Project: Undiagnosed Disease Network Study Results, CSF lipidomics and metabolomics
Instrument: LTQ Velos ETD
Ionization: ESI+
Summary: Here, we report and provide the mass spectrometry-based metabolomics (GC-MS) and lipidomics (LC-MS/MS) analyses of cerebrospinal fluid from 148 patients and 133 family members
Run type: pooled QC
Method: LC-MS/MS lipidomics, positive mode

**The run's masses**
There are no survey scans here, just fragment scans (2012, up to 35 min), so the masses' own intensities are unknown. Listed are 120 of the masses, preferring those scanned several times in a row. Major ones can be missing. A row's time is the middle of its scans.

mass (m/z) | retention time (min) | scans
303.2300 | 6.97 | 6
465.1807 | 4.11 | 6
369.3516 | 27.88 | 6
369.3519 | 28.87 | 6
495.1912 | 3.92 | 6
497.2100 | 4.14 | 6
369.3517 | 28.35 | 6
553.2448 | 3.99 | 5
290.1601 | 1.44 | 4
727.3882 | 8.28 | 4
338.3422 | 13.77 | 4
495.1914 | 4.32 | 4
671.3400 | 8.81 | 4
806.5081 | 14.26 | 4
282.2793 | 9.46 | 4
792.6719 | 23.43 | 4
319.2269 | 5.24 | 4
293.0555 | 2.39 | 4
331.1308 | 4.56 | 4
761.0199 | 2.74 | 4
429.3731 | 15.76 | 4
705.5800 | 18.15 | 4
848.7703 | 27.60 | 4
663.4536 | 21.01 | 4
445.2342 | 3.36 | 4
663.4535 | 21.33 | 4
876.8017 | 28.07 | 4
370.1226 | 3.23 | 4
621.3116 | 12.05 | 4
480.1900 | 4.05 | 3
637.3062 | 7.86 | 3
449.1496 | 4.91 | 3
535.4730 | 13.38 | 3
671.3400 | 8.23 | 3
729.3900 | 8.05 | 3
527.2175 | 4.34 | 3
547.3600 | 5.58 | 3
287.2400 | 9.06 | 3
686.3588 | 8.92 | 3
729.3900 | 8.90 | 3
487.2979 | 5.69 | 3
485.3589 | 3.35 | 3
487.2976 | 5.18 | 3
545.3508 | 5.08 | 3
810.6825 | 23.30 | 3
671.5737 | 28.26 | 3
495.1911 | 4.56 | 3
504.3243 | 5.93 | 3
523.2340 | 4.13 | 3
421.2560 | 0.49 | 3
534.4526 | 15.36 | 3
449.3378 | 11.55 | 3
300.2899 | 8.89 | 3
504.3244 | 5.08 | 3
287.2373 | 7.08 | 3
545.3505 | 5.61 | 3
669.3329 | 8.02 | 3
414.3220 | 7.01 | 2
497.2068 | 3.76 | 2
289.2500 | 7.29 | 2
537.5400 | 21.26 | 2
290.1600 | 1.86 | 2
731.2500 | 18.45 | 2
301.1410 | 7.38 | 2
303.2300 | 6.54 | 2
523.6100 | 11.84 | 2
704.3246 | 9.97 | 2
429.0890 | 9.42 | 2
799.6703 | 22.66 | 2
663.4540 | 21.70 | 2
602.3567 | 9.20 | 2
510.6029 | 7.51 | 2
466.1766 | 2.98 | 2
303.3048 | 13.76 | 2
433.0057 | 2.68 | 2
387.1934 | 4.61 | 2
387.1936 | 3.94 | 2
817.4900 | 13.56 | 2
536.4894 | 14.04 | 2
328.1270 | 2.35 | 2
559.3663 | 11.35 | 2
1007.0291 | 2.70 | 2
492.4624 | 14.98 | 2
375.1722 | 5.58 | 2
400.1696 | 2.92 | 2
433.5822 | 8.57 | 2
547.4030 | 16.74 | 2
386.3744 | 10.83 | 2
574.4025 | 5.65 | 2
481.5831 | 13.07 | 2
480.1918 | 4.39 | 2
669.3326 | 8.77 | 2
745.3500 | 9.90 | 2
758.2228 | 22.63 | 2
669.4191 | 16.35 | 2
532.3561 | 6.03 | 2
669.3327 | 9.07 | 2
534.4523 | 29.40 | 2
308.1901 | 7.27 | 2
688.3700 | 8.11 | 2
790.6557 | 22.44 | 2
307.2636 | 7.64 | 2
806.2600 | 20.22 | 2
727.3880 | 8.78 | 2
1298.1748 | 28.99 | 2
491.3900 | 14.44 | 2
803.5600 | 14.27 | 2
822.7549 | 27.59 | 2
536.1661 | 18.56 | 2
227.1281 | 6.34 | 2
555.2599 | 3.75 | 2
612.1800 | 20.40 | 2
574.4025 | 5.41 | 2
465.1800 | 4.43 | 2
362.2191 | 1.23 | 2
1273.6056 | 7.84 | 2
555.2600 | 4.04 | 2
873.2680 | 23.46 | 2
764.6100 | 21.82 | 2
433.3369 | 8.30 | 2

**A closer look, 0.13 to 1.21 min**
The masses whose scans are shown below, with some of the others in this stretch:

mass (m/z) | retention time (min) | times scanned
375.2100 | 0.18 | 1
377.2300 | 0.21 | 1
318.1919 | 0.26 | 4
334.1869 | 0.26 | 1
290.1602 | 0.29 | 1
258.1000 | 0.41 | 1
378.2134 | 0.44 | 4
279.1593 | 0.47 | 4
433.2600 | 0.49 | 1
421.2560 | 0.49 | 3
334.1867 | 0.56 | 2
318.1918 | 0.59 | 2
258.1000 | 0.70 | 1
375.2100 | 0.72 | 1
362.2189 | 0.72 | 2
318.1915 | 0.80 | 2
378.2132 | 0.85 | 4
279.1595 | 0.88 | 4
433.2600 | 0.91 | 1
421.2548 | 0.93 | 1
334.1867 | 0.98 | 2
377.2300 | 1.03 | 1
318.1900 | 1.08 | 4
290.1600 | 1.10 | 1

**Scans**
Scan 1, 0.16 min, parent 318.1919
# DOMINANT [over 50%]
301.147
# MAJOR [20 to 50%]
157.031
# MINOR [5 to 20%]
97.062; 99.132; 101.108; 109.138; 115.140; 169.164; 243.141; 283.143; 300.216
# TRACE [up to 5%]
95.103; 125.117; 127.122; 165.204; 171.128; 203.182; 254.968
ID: The ion is C15H28NO6+. This scan alone may not settle the call. Some main peaks are unassigned, so the spectrum may be mixed.

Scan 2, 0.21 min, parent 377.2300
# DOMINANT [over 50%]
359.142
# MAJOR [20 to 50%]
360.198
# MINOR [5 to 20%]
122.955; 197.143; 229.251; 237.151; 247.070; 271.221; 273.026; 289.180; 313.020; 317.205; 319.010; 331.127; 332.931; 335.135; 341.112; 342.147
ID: Ion formula probably C20H34NaO5+. This scan alone may not settle the call. Some main peaks are unassigned, so the spectrum may be mixed.

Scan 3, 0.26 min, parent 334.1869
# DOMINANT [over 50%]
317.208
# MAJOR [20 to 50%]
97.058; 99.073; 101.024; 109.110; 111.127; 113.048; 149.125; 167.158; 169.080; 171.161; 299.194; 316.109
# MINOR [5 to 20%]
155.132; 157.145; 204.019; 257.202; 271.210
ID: By mass alone: 171.161 C8H19N4+, 157.145 C7H17N4+.

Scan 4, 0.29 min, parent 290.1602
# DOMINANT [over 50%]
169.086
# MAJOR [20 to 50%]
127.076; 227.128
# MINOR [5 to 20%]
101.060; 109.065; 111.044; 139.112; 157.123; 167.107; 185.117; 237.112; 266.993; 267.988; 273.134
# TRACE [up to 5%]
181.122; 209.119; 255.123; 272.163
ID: The ion is C13H24NO6+.
Peaks: 273.134 C13H21O6+ loss of NH3 | 237.112 C13H17O4+ loss of 2 H2O + NH3 | 227.128 C12H19O4+ loss of CH5NO2 | 185.117 C10H17O3+ loss of C3H7NO3 | 169.086 C9H13O3+ loss of C4H11NO3 | 167.107 C10H15O2+ loss of C3H9NO4 | 157.123 C9H17O2+ loss of C4H7NO4 | 139.112 C9H15O+ loss of C4H9NO5 | 127.076 C7H11O2+ loss of C6H13NO4 | 111.044 C6H7O2+ loss of C7H17NO4 | 109.065 C7H9O+ loss of C6H15NO5 | 101.060 C5H9O2+ loss of C8H15NO4

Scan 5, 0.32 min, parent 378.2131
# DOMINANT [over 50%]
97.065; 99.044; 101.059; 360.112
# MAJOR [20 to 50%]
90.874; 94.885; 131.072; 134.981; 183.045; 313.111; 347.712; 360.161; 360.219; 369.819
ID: Ion formula probably C17H32NO8+. The call may need more than this one scan.

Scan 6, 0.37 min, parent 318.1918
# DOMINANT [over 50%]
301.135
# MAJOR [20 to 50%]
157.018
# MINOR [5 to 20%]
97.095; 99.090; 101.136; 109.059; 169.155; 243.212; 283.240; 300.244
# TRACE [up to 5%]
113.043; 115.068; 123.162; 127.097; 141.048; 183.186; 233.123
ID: The ion is C15H28NO6+. This scan alone may not settle the call. Some main peaks are unassigned, so the spectrum may be mixed.

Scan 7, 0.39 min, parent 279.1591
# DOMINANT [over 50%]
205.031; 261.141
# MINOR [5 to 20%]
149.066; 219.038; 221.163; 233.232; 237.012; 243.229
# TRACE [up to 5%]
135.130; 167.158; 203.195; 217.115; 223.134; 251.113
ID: The ion is C16H23O4+. This scan alone may not settle the call. Some main peaks are unassigned, so the spectrum may be mixed.

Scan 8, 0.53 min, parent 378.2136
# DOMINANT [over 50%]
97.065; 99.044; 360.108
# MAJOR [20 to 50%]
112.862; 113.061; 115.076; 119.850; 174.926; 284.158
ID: Ion formula probably C17H32NO8+. This scan alone may not settle the call.
Peaks: 115.076 C6H11O2+ | 113.061 C6H9O2+ | 99.044 C5H7O2+ | 97.065 C6H9O+

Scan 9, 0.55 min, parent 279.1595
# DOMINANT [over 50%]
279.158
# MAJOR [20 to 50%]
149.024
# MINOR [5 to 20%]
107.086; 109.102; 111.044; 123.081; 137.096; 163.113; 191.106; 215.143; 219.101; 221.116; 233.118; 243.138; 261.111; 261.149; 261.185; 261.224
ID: Likely formula C16H22O4 ([M+H]+, ion C16H23O4+).
Peaks: 279.158 C16H23O4+ (precursor) | 261.149 C16H21O3+ loss of H2O | 243.138 C16H19O2+ loss of 2 H2O | 233.118 C14H17O3+ loss of C2H6O | 215.143 C15H19O+ loss of CH2O2 + H2O | 191.106 C12H15O2+ loss of C4H8O2 | 149.024 C8H5O3+ loss of C8H18O | 137.096 C9H13O+ loss of C7H10O3 | 123.081 C8H11O+ loss of C8H12O3 | 111.044 C6H7O2+ loss of C10H16O2 | 109.102 C8H13+ loss of C8H10O4 | 107.086 C8H11+ loss of C8H12O4

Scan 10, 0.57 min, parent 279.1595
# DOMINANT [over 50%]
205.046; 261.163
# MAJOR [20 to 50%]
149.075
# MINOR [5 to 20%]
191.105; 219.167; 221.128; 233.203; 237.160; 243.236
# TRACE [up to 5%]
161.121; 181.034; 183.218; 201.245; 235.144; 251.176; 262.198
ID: The ion is C16H23O4+. This scan alone may not settle the call. Some main peaks are unassigned, so the spectrum may be mixed.

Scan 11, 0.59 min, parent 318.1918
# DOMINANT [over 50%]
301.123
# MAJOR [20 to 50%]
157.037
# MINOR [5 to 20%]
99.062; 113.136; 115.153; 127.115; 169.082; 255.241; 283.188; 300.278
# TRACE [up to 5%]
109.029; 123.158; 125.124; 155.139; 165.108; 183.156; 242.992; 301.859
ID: The ion is C15H28NO6+. This scan alone may not settle the call. Some main peaks are unassigned, so the spectrum may be mixed.

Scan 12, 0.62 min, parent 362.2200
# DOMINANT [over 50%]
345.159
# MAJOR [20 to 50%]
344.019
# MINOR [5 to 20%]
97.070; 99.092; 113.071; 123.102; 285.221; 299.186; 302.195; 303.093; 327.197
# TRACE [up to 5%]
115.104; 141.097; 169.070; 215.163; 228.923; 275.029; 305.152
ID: By mass alone: 113.071 C5H9N2O+, 99.092 C5H11N2+.

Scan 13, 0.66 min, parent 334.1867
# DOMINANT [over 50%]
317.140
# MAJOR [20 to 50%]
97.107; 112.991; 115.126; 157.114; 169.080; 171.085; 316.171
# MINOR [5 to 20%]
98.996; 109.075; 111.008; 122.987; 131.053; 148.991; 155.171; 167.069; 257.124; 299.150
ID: Neutral losses: H2O + NH3 to 299.150. By mass alone: 111.008 C5H3O3+.

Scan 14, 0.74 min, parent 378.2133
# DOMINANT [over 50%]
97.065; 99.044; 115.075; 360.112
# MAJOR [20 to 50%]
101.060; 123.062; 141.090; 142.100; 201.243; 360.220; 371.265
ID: Ion formula probably C17H32NO8+. This scan alone may not settle the call.
Peaks: 141.090 C8H13O2+ | 115.075 C6H11O2+ | 101.060 C5H9O2+ | 99.044 C5H7O2+ | 97.065 C6H9O+

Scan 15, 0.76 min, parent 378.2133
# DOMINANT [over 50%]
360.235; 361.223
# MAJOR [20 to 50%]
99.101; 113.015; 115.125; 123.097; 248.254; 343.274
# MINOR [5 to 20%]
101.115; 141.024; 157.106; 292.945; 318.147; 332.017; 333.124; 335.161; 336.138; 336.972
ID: Ion formula probably C17H32NO8+. This scan alone may not settle the call. Some main peaks are unassigned, so the spectrum may be mixed.

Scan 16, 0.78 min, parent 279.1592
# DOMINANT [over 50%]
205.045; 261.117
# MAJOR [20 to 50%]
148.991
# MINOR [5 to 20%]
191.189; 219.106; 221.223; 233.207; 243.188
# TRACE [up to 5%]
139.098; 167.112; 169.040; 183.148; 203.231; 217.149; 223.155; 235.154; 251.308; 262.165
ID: The ion is C16H23O4+. This scan alone may not settle the call. Some main peaks are unassigned, so the spectrum may be mixed.

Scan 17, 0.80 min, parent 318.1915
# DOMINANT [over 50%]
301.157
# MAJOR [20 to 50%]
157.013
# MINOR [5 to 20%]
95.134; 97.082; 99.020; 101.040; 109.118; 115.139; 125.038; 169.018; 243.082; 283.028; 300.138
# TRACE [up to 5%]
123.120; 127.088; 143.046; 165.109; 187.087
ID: The ion is C15H28NO6+. This scan alone may not settle the call. Some main peaks are unassigned, so the spectrum may be mixed.

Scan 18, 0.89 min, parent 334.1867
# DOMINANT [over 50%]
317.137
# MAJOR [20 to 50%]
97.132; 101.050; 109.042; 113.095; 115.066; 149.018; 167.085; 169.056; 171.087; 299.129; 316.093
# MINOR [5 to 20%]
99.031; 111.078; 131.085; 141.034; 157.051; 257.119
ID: By mass alone: 157.051 C8H5N4+.

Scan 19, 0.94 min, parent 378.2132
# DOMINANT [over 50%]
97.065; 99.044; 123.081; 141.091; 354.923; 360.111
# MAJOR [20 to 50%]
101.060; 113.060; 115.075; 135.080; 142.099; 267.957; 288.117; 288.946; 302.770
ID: Ion formula probably C17H32NO8+. The call may need more than this one scan.
Peaks: 141.091 C8H13O2+ | 135.080 C9H11O+ | 123.081 C8H11O+ | 115.075 C6H11O2+ | 113.060 C6H9O2+ | 101.060 C5H9O2+ | 99.044 C5H7O2+ | 97.065 C6H9O+

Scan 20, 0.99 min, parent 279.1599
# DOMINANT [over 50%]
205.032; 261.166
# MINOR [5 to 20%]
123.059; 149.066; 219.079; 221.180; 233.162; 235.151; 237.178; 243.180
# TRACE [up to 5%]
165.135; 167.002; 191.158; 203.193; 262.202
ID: Ion formula probably C16H23O4+. This scan alone may not settle the call. Some main peaks are unassigned, so the spectrum may be mixed.

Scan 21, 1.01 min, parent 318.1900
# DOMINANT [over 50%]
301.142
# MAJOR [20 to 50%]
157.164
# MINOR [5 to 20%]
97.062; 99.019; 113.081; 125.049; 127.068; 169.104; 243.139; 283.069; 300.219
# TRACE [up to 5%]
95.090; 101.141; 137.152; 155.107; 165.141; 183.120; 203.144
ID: The ion is C15H28NO6+. This scan alone may not settle the call. Some main peaks are unassigned, so the spectrum may be mixed.

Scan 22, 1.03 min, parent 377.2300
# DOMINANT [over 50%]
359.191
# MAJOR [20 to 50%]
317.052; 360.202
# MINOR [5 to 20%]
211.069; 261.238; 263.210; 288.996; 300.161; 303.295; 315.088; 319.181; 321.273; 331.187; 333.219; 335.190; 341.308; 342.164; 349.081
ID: Ion formula probably C20H34NaO5+. This scan alone may not settle the call. Some main peaks are unassigned, so the spectrum may be mixed.

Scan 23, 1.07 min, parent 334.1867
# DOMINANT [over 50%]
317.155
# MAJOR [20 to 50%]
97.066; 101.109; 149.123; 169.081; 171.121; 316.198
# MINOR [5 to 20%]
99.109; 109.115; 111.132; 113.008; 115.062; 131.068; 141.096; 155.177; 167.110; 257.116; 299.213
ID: Ion formula probably C15H28NO7+. The call may need more than this one scan.

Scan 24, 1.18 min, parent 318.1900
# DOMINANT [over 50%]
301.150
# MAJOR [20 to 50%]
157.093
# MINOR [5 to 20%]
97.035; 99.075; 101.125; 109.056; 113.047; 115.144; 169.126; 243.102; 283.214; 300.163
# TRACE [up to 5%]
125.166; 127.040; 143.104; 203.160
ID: The ion is C15H28NO6+. This scan alone may not settle the call.

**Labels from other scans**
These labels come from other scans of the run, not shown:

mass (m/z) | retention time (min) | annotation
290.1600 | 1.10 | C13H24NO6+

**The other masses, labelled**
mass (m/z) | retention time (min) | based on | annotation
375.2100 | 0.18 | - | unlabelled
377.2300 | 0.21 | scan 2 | tentatively C20H34NaO5+ (the spectrum may be mixed)
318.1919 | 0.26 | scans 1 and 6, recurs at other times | probably C15H28NO6+ (the spectrum may be mixed) (perhaps background, or a peak's tail)
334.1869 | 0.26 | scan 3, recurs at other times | unlabelled (perhaps background, or a peak's tail)
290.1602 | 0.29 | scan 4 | C13H24NO6+
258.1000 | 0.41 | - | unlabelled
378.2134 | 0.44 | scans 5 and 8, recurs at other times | tentatively C17H32NO8+ (perhaps background, or a peak's tail)
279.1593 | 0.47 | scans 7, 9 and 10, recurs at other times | probably C16H22O4 [M+H]+ (perhaps background, or a peak's tail)
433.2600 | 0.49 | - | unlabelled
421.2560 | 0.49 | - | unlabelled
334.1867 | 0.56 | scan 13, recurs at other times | unlabelled (perhaps background, or a peak's tail)
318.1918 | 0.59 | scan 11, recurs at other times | probably C15H28NO6+ (the spectrum may be mixed) (perhaps background, or a peak's tail)
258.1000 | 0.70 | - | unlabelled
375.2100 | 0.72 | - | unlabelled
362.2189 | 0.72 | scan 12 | unlabelled
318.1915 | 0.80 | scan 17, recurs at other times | probably C15H28NO6+ (the spectrum may be mixed) (perhaps background, or a peak's tail)
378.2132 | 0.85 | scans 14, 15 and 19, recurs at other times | tentatively C17H32NO8+ (perhaps background, or a peak's tail)
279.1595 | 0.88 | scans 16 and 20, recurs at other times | probably C16H23O4+ (the spectrum may be mixed) (perhaps background, or a peak's tail)
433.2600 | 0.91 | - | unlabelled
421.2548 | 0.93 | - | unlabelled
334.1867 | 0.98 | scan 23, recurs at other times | tentatively C15H28NO7+ (perhaps background, or a peak's tail)
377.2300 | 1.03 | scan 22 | tentatively C20H34NaO5+ (the spectrum may be mixed)
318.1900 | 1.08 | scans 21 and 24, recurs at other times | probably C15H28NO6+ (the spectrum may be mixed) (perhaps background, or a peak's tail)